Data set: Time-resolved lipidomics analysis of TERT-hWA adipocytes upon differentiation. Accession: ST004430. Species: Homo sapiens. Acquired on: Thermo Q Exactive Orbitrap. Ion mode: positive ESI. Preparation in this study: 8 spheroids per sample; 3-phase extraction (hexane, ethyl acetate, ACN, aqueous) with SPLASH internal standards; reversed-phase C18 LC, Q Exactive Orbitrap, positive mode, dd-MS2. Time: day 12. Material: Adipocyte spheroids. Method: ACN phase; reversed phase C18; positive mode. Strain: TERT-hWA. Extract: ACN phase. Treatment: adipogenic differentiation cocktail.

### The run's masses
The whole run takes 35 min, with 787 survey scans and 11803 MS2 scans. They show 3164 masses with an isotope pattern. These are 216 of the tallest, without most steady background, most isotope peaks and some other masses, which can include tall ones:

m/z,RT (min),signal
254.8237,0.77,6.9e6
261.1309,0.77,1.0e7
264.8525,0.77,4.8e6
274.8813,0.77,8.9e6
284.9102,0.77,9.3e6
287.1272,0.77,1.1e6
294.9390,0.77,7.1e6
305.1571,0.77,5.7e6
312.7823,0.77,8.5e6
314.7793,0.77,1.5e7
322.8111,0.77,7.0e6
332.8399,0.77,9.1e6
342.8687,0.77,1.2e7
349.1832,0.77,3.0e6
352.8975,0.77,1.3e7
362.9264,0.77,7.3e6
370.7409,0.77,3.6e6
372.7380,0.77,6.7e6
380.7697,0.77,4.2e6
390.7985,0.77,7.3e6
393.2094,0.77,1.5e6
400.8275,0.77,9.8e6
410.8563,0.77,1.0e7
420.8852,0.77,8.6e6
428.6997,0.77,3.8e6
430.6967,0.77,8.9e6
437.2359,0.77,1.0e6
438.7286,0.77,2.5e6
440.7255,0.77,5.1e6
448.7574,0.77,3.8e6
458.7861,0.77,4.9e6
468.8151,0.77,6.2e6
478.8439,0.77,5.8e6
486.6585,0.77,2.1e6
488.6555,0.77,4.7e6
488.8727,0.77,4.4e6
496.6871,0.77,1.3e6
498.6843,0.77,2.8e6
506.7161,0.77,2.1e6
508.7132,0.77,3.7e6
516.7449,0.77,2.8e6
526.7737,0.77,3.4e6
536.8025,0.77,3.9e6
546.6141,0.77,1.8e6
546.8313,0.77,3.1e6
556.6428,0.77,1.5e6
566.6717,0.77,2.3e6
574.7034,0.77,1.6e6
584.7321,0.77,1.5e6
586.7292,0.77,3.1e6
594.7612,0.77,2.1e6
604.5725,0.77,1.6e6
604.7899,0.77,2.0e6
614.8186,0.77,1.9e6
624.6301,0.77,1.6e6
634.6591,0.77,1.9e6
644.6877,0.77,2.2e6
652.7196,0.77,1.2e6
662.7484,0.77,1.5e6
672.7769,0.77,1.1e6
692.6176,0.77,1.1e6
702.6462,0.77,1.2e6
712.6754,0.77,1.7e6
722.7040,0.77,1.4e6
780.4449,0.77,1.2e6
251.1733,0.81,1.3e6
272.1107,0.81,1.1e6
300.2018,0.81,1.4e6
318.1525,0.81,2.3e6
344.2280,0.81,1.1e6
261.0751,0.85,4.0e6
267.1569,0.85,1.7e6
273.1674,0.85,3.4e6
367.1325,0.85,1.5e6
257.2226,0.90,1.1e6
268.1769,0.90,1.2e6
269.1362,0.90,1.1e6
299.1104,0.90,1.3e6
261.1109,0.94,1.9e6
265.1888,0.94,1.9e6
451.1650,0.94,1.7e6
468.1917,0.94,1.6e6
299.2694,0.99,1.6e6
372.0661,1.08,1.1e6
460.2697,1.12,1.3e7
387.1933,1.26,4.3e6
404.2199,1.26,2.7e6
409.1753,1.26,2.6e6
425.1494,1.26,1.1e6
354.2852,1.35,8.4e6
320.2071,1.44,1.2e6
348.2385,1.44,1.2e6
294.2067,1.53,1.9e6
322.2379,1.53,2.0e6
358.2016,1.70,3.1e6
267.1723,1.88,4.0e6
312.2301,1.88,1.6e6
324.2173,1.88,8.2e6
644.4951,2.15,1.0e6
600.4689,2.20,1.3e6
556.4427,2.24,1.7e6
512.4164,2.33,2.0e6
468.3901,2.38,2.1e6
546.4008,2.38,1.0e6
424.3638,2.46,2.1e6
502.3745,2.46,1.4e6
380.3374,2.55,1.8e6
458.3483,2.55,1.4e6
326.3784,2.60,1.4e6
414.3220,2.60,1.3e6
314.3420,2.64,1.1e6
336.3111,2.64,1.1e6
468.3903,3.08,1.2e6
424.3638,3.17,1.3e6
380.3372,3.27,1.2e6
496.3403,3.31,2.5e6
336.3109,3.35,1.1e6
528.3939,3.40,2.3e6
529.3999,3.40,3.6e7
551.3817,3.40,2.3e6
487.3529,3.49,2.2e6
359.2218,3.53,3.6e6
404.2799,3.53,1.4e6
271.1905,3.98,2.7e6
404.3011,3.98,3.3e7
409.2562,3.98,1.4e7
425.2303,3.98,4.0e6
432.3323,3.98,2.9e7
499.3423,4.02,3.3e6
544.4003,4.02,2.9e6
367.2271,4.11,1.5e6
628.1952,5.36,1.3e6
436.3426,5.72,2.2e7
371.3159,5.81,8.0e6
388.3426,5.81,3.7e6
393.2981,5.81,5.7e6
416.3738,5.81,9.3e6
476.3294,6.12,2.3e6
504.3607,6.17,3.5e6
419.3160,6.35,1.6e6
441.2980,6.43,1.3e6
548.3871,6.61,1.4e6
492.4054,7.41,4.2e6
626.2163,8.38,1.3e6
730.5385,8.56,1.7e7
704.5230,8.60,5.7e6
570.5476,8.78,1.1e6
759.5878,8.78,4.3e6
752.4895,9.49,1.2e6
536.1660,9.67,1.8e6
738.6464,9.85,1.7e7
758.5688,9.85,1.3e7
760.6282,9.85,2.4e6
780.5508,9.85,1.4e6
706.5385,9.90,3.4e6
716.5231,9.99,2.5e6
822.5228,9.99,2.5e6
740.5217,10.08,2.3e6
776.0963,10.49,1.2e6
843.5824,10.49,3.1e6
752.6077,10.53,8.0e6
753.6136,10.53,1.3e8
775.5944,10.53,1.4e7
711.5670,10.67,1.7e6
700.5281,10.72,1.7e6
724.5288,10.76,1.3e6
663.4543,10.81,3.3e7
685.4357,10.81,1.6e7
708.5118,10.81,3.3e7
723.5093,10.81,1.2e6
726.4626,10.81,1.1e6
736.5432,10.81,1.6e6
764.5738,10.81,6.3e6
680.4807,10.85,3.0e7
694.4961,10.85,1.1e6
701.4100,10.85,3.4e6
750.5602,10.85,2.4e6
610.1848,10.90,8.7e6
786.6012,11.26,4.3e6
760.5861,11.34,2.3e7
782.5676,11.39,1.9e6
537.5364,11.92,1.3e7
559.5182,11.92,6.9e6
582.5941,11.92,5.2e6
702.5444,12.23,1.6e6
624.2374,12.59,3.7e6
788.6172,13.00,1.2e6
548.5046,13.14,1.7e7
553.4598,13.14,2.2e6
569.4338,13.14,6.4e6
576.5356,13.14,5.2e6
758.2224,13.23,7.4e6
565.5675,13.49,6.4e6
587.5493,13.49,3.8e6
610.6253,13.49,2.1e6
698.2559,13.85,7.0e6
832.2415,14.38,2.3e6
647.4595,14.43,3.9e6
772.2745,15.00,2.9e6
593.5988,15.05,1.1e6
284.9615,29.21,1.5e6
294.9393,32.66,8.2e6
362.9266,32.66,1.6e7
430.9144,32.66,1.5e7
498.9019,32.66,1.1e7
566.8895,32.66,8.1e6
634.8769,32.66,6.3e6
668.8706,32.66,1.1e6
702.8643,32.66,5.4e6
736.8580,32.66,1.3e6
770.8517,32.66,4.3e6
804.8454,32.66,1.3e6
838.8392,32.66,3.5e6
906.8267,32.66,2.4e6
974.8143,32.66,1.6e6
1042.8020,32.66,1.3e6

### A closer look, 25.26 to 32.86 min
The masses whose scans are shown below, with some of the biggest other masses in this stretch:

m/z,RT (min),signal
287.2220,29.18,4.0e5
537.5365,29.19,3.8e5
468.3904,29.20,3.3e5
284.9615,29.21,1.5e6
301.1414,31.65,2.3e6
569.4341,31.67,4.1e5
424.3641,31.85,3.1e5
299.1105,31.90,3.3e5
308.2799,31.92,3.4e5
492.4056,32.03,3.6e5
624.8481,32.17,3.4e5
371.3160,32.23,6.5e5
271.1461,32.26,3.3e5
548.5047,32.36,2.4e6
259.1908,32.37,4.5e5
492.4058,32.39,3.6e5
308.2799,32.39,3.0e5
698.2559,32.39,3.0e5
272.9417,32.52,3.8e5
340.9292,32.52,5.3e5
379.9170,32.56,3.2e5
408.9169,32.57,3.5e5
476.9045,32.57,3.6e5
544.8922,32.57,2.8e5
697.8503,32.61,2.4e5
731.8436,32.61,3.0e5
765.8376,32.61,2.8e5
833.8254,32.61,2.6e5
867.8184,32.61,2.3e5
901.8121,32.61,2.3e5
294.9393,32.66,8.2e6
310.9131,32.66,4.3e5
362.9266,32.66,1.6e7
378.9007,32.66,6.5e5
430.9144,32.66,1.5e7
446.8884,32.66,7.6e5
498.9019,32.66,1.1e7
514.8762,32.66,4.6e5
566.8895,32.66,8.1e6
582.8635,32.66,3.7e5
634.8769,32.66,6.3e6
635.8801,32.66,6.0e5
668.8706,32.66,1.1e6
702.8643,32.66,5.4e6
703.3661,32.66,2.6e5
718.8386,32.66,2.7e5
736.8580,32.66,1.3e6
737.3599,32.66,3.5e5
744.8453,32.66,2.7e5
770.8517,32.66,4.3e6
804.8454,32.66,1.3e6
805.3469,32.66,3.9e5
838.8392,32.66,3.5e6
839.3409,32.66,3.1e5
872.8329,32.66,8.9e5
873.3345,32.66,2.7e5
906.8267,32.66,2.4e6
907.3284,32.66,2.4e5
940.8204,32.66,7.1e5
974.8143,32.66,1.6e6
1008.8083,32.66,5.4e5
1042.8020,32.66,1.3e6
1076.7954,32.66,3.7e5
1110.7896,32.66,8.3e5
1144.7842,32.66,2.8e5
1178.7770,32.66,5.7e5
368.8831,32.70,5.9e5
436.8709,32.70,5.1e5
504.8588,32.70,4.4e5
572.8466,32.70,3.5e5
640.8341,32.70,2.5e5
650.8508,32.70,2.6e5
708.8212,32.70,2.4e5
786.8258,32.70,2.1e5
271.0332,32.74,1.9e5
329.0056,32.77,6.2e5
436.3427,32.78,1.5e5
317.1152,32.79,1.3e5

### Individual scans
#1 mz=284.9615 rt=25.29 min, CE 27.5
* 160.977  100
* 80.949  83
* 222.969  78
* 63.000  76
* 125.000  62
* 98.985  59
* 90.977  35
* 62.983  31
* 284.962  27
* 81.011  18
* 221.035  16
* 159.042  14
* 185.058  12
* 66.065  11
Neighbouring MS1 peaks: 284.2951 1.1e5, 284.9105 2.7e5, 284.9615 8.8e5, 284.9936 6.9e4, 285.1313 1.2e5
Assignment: Best structure, with high confidence: Tris(2-chloroethyl) phosphate, O=P(OCCCl)(OCCCl)OCCCl (C6H12Cl3O4P, [M+H]+). (p = 0.99).
Chance of each structure for C6H12Cl3O4P [M+H]+: Tris(2-chloroethyl) phosphate, O=P(OCCCl)(OCCCl)OCCCl, p=0.99; none of these, p=0.01

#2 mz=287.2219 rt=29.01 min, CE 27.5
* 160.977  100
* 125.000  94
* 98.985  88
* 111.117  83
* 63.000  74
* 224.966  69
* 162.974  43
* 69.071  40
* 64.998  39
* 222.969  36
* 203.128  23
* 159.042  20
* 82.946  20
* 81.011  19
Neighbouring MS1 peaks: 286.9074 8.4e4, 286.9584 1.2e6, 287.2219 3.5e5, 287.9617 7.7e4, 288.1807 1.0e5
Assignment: C16H31O4+; most likely C16H30O4 as [M+H]+. No structure assigned. Some main peaks are unassigned, so the spectrum may be mixed. The spectrum may be mixed.

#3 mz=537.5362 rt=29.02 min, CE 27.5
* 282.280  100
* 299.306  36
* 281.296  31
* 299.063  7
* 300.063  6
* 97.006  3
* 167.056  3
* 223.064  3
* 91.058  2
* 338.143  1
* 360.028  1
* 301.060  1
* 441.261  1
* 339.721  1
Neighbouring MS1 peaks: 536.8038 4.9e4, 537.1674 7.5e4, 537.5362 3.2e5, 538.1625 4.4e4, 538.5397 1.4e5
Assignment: [M+H]+ of C34H68N2O2; probably N-[2-(hexadecanoylamino)ethyl]hexadecanamide, CCCCCCCCCCCCCCCC(=O)NCCNC(=O)CCCCCCCCCCCCCCC or a near isomer. (p = 0.73). Likely class: Fatty Acyls.
Peaks: 299.306: C18H39N2O+; 282.280: C18H36NO+; 281.296: C18H37N2+

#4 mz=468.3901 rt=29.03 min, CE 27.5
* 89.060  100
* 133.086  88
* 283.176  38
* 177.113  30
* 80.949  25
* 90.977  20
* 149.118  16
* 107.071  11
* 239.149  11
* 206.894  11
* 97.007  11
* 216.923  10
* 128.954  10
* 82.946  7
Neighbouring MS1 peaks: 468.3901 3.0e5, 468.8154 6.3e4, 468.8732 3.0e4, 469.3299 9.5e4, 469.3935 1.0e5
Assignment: C24H54NO7+; most likely C24H50O7 as [M+NH4]+. No structure assigned. (p = 0.73).
Peaks: 283.176: C12H27O7+; 239.149: C10H23O6+; 149.118: C7H17O3+; 107.071: C4H11O3+
Chance of each structure for C24H50O7 [M+NH4]+: Hexaethylene glycol monododecyl ether, CCCCCCCCCCCCOCCOCCOCCOCCOCCOCCO, p=0.14; CCCCCCCCCCC(C)OCCOCCOCCOCCOCCOCCO (in silico), p=0.10; CC(C)CC(C)CC(CC(C)C)OCCOCCOCCOCCOCCOCCO, p=0.05; none of these, p=0.71

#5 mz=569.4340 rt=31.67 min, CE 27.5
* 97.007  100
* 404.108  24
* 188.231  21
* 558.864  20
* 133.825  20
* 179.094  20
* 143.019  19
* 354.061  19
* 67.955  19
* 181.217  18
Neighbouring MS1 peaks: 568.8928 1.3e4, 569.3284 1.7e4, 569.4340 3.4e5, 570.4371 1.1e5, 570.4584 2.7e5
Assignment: Ion formula C35H62KO3+; adduct and structure open. This ion alone may not settle the call. Some main peaks are unassigned, so the spectrum may be mixed.

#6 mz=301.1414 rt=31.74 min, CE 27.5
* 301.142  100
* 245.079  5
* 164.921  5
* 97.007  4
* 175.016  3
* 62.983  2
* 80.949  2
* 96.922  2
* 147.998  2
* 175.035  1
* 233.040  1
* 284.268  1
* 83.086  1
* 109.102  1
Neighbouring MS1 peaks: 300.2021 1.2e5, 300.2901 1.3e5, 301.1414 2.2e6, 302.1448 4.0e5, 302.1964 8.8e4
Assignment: Best ion formula, uncertain: C16H22NaO4+.

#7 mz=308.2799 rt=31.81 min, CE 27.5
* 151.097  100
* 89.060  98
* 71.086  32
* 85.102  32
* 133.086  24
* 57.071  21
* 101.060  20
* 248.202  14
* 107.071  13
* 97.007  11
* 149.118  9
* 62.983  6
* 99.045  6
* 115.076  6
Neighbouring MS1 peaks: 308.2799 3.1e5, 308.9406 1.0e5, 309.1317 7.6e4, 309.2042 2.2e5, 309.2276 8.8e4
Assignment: Tentatively 2-[2-(2-decoxyethoxy)ethoxy]ethanol, CCCCCCCCCCOCCOCCOCCO or a related isomer (C16H34O4, [M+NH4]+). (p = 0.51).
Peaks: 151.097: C6H15O4+; 149.118: C7H17O3+; 115.076: C6H11O2+; 107.071: C4H11O3+; 101.060: C5H9O2+; 99.045: C5H7O2+; 85.102: C6H13+; 71.086: C5H11+; 57.071: C4H9+
Chance of each structure for C16H34O4 [M+NH4]+: 2-[2-(2-decoxyethoxy)ethoxy]ethanol, CCCCCCCCCCOCCOCCOCCO, p=0.39; 2-[2-(2-decan-2-yloxyethoxy)ethoxy]ethanol, CCCCCCCCC(C)OCCOCCOCCO, p=0.18; none of these, p=0.43

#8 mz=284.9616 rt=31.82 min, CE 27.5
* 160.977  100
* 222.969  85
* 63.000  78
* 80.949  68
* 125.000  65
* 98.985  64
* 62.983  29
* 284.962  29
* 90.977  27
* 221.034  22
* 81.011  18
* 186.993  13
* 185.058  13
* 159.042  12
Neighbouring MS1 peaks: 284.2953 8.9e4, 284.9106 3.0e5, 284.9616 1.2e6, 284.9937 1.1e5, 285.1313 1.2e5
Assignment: Best structure, with high confidence: Tris(2-chloroethyl) phosphate, O=P(OCCCl)(OCCCl)OCCCl (C6H12Cl3O4P, [M+H]+).

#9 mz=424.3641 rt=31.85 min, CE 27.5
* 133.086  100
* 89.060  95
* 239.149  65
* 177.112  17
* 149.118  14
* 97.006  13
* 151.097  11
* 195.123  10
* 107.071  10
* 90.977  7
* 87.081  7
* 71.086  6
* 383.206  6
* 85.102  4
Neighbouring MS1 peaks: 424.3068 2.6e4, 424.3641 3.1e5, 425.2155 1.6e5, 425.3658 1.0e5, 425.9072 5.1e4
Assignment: [M+NH4]+ of C22H46O6; probably Laureth-5, CCCCCCCCCCCCOCCOCCOCCOCCOCCO or a near isomer. (p = 0.76).
Peaks: 239.149: C10H23O6+; 195.123: C8H19O5+; 151.097: C6H15O4+; 149.118: C7H17O3+; 107.071: C4H11O3+; 87.081: C5H11O+; 85.102: C6H13+; 71.086: C5H11+
Chance of each structure for C22H46O6 [M+NH4]+: Laureth-5, CCCCCCCCCCCCOCCOCCOCCOCCOCCO, p=0.47; CCCCCCCCCCC(C)OCCOCCOCCOCCOCCO, p=0.17; CCCCCCCCCC(CC)OCCOCCOCCOCCOCCO, p=0.09; CCCCCCCC(CCCC)OCCOCCOCCOCCOCCO, p=0.04; none of these, p=0.23

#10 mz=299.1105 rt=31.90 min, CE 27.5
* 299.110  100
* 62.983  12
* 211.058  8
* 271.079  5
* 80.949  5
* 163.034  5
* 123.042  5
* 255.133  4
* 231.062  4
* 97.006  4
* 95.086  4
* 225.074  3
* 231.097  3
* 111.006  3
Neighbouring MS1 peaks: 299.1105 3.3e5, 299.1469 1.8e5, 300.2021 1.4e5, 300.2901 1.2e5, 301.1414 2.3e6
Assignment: Ion formula C12H20NaO7+; adduct and structure open. (p = 1.00) The spectrum may be mixed.
Peaks: 299.110: C12H20NaO7+ (precursor); 271.079: C10H16NaO7+; 225.074: C9H14NaO5+; 211.058: C8H12NaO5+; 123.042: C5H8NaO2+; 111.006: C3H4NaO3+; 95.086: C7H11+

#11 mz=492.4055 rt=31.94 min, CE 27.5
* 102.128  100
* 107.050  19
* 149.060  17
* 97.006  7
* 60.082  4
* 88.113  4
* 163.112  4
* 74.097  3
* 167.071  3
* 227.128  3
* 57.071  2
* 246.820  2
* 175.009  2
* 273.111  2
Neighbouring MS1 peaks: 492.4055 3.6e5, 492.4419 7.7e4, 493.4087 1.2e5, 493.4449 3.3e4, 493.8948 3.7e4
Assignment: Best ion formula, uncertain: C30H54NO4+. (p = 0.88).
Peaks: 149.060: C9H9O2+; 107.050: C7H7O+

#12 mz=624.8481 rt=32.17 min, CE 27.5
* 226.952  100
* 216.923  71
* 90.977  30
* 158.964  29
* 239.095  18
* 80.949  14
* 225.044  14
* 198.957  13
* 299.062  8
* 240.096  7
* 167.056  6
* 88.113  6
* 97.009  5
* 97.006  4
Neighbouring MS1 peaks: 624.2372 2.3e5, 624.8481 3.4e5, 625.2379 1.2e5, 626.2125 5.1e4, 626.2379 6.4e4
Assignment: Reads as inorganic or metal-containing ion. (p = 0.80)

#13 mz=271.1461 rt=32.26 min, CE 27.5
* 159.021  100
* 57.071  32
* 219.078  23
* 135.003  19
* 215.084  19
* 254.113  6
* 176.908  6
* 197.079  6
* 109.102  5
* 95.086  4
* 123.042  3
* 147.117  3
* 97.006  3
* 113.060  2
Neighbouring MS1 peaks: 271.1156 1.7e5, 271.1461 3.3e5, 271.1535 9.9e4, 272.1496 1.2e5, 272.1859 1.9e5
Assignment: Best ion formula, uncertain: C14H24O3P+. The call may need more than this one scan. (p = 0.71) The spectrum may be mixed.
Peaks: 215.084: C10H16O3P+; 159.021: C6H8O3P+; 109.102: C8H13+; 57.071: C4H9+
Chance of each structure for C14H23O3P [M+H]+: (2,4-ditert-butylphenyl) dihydrogen phosphite, CC(C)(C)c1ccc(OP(O)O)c(C(C)(C)C)c1, p=0.23; none of these, p=0.77

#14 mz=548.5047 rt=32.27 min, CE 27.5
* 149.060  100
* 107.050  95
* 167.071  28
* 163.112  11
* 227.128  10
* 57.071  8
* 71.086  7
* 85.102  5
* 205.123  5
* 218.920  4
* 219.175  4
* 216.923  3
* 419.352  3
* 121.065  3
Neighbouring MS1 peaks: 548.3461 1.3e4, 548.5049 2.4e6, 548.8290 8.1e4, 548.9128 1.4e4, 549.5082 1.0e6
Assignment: [M+NH4]+ of C35H62O3; probably Irganox 1076, CCCCCCCCCCCCCCCCCCOC(=O)CCc1cc(C(C)(C)C)c(O)c(C(C)(C)C)c1 or a near isomer. (p = 0.83).
Peaks: 205.123: C13H17O2+; 167.071: C9H11O3+; 163.112: C11H15O+; 149.060: C9H9O2+; 107.050: C7H7O+; 85.102: C6H13+; 71.086: C5H11+; 57.071: C4H9+

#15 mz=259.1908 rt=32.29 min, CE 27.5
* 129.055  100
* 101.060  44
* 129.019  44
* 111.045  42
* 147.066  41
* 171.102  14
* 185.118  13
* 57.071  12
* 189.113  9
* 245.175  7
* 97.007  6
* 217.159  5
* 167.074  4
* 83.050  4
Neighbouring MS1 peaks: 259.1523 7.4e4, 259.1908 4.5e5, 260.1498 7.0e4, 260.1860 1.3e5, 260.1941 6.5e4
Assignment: C14H27O4+; most likely C14H26O4 as [M+H]+. No structure assigned. (p = 1.00).
Peaks: 245.175: C13H25O4+; 189.113: C9H17O4+; 185.118: C10H17O3+; 171.102: C9H15O3+; 147.066: C6H11O4+; 129.055: C6H9O3+; 111.045: C6H7O2+; 101.060: C5H9O2+; 57.071: C4H9+

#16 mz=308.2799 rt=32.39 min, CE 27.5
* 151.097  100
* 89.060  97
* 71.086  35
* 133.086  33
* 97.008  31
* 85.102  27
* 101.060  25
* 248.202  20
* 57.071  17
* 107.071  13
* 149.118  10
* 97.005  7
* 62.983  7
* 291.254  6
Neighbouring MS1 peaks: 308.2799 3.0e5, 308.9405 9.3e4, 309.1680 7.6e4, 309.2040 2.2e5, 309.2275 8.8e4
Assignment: Tentatively 2-[2-(2-decoxyethoxy)ethoxy]ethanol, CCCCCCCCCCOCCOCCOCCO or a related isomer (C16H34O4, [M+NH4]+). (p = 0.51).
Peaks: 291.254: C16H35O4+; 151.097: C6H15O4+; 149.118: C7H17O3+; 107.071: C4H11O3+; 101.060: C5H9O2+; 85.102: C6H13+; 71.086: C5H11+; 57.071: C4H9+
Chance of each structure for C16H34O4 [M+NH4]+: 2-[2-(2-decoxyethoxy)ethoxy]ethanol, CCCCCCCCCCOCCOCCOCCO, p=0.39; 2-[2-(2-decan-2-yloxyethoxy)ethoxy]ethanol, CCCCCCCCC(C)OCCOCCOCCO, p=0.18; none of these, p=0.43

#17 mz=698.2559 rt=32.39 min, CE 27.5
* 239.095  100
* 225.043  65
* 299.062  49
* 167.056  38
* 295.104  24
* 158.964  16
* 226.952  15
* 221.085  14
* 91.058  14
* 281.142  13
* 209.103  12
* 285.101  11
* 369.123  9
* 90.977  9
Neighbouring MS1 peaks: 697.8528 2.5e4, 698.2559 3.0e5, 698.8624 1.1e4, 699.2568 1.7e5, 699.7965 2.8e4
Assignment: Reads as siloxane background ion. (p = 0.95)

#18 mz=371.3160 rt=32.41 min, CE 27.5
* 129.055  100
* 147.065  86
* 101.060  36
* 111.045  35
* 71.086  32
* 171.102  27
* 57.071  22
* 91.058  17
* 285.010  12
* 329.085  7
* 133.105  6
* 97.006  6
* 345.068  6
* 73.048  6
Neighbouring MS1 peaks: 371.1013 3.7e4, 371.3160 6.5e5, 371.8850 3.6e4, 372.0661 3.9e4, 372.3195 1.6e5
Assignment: [M+H]+ of C22H42O4, probably Di(2-ethylhexyl) adipate, CCCCC(CC)COC(=O)CCCCC(=O)OCC(CC)CCCC. (p = 0.85). Likely class: Fatty Acyls.
Peaks: 171.102: C9H15O3+; 147.065: C6H11O4+; 129.055: C6H9O3+; 111.045: C6H7O2+; 101.060: C5H9O2+; 71.086: C5H11+; 57.071: C4H9+ (*CCCC)
Chance of each structure for C22H42O4 [M+H]+: Di(2-ethylhexyl) adipate, CCCCC(CC)COC(=O)CCCCC(=O)OCC(CC)CCCC, p=0.85; none of these, p=0.15

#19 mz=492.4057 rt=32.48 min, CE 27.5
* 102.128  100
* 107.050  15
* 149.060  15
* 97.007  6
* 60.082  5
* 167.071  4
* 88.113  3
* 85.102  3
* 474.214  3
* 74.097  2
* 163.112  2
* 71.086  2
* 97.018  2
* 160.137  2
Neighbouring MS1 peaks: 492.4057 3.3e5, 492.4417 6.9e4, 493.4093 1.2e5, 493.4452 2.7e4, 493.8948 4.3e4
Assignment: Best ion formula, uncertain: C30H54NO4+. (p = 0.88).
Peaks: 167.071: C9H11O3+; 149.060: C9H9O2+; 107.050: C7H7O+

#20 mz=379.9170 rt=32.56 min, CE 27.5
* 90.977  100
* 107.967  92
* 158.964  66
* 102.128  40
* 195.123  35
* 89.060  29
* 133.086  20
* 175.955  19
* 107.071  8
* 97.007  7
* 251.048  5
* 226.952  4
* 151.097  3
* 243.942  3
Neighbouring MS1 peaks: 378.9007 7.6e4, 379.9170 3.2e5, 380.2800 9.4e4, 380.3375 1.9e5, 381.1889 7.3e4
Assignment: Reads as salt cluster ion (C4H4NO11Na6+). (p = 0.87) The spectrum may be mixed.

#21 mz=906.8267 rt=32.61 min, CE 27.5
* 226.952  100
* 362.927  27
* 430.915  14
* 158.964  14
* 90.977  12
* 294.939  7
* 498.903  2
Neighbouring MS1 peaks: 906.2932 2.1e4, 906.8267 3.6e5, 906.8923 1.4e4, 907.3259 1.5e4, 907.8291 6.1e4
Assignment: Reads as salt cluster ion. (p = 0.90)

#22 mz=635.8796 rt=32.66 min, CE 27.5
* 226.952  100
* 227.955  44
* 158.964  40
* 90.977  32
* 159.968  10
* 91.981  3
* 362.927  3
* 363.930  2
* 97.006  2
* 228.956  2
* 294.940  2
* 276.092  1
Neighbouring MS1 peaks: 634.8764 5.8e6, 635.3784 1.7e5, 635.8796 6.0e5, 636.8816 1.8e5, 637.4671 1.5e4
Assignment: Reads as inorganic or metal-containing ion. (p = 0.80)

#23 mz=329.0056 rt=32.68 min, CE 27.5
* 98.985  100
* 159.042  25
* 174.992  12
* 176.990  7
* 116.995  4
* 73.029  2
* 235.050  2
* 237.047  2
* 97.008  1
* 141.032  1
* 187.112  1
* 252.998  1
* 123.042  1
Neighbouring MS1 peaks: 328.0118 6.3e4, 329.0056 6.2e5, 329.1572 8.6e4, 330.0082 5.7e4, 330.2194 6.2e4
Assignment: Best ion formula, uncertain: C9H19Cl3O4P+. What was isolated is the M+2 isotope of that ion.

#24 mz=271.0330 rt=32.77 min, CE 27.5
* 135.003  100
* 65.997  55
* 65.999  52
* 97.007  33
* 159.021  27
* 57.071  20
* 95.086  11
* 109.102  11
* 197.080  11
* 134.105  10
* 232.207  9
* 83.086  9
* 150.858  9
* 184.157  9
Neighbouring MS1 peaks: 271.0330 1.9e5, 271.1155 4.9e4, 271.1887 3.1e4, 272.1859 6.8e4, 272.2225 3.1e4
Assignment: Unknown. The spectrum may be mixed.

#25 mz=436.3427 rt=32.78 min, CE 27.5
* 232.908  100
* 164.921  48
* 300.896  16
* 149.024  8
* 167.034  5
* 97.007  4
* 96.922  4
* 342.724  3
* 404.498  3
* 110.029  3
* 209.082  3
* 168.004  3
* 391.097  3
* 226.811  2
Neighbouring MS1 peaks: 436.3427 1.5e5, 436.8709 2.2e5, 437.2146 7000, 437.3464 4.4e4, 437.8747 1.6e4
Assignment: Best ion formula, uncertain: C26H46NO4+. Some main peaks are unassigned, so the spectrum may be mixed.

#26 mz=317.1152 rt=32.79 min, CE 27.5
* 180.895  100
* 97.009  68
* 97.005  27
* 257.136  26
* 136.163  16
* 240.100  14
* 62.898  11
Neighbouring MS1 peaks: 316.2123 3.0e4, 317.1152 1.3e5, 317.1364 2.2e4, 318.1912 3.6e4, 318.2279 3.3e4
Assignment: Ion formula C16H22KO4+; adduct and structure open. This ion alone may not settle the call. Some main peaks are unassigned, so the spectrum may be mixed.

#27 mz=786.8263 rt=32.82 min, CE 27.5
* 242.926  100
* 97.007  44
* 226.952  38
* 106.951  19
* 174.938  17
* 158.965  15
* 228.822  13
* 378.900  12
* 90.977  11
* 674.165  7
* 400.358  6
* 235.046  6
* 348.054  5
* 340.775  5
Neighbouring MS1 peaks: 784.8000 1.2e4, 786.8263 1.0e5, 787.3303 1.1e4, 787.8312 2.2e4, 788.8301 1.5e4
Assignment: Reads as salt cluster ion (C11H7O18F6Na9K+). (p = 0.91)

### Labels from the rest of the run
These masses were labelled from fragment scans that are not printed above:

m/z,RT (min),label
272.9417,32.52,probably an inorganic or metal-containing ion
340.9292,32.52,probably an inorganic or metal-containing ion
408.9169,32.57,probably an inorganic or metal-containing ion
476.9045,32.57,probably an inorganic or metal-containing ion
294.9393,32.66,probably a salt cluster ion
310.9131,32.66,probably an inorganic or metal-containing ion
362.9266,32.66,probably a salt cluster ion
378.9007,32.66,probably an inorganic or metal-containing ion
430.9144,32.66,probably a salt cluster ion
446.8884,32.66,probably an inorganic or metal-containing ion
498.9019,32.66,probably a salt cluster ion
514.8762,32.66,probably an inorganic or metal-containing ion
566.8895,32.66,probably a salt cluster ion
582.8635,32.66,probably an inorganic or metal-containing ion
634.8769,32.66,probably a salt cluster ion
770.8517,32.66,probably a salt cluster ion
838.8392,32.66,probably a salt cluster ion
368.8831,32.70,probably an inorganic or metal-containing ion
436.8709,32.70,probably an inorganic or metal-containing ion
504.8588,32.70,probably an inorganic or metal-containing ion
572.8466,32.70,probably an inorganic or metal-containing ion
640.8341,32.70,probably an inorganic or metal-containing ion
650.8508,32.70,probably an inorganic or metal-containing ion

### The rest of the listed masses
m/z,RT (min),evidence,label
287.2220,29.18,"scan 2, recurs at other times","probably C16H30O4 [M+H]+ (the spectrum may be mixed) (perhaps background, or a peak's tail)"
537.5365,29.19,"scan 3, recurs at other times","likely N-[2-(hexadecanoylamino)ethyl]hexadecanamide or an isomer, C34H68N2O2 [M+H]+, usually a lab contaminant (perhaps background, or a peak's tail)"
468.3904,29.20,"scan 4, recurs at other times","probably C24H50O7 [M+NH4]+ (perhaps background, or a peak's tail)"
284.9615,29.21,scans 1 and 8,"Tris(2-chloroethyl) phosphate, C6H12Cl3O4P [M+H]+, usually a lab contaminant"
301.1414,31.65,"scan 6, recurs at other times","tentatively C16H22NaO4+ (perhaps background, or a peak's tail)"
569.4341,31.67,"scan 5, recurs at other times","probably C35H62KO3+ (the spectrum may be mixed) (perhaps background, or a peak's tail)"
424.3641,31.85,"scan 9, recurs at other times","likely Laureth-5 or an isomer, C22H46O6 [M+NH4]+, usually a lab contaminant (perhaps background, or a peak's tail)"
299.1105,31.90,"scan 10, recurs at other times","C12H20NaO7+ (the spectrum may be mixed) (perhaps background, or a peak's tail)"
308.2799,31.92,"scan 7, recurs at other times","tentatively 2-[2-(2-decoxyethoxy)ethoxy]ethanol or an isomer, C16H34O4 [M+NH4]+, usually a lab contaminant (perhaps background, or a peak's tail)"
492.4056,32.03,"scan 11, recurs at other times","tentatively C30H54NO4+ (perhaps background, or a peak's tail)"
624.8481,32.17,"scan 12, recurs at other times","probably an inorganic or metal-containing ion (perhaps background, or a peak's tail)"
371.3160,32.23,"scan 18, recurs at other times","likely Di(2-ethylhexyl) adipate, C22H42O4 [M+H]+, usually a lab contaminant (perhaps background, or a peak's tail)"
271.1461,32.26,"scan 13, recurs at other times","tentatively C14H24O3P+ (the spectrum may be mixed) (perhaps background, or a peak's tail)"
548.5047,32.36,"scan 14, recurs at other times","likely Irganox 1076 or an isomer, C35H62O3 [M+NH4]+, usually a lab contaminant (perhaps background, or a peak's tail)"
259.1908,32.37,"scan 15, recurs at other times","probably C14H26O4 [M+H]+ (perhaps background, or a peak's tail)"
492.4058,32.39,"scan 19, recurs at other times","tentatively C30H54NO4+ (perhaps background, or a peak's tail)"
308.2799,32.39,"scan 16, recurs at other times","tentatively 2-[2-(2-decoxyethoxy)ethoxy]ethanol or an isomer, C16H34O4 [M+NH4]+, usually a lab contaminant (perhaps background, or a peak's tail)"
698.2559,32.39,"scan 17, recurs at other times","probably a siloxane background ion (perhaps background, or a peak's tail)"
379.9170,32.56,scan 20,probably a salt cluster ion
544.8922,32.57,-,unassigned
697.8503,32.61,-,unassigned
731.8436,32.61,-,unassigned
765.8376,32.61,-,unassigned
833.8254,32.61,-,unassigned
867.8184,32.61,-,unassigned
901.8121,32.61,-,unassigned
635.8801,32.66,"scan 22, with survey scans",probably an isotope peak of 634.8769
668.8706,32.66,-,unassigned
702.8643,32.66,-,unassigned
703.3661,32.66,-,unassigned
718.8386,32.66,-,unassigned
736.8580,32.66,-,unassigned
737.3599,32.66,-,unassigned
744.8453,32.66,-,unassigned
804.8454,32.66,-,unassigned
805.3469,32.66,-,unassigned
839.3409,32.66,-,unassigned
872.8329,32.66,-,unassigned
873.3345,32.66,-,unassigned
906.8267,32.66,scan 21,probably a salt cluster ion
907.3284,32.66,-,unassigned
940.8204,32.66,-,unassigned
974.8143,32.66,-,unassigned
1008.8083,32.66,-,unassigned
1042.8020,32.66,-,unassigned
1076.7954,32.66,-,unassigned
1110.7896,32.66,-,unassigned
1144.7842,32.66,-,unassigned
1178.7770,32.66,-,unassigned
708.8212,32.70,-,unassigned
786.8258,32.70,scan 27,probably a salt cluster ion
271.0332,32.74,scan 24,unassigned
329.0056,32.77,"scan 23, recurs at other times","perhaps an isotope peak of C9H19Cl3O4P+ (perhaps background, or a peak's tail)"
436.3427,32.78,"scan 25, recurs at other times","tentatively C26H46NO4+ (the spectrum may be mixed) (perhaps background, or a peak's tail)"
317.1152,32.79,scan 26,probably C16H22KO4+ (the spectrum may be mixed)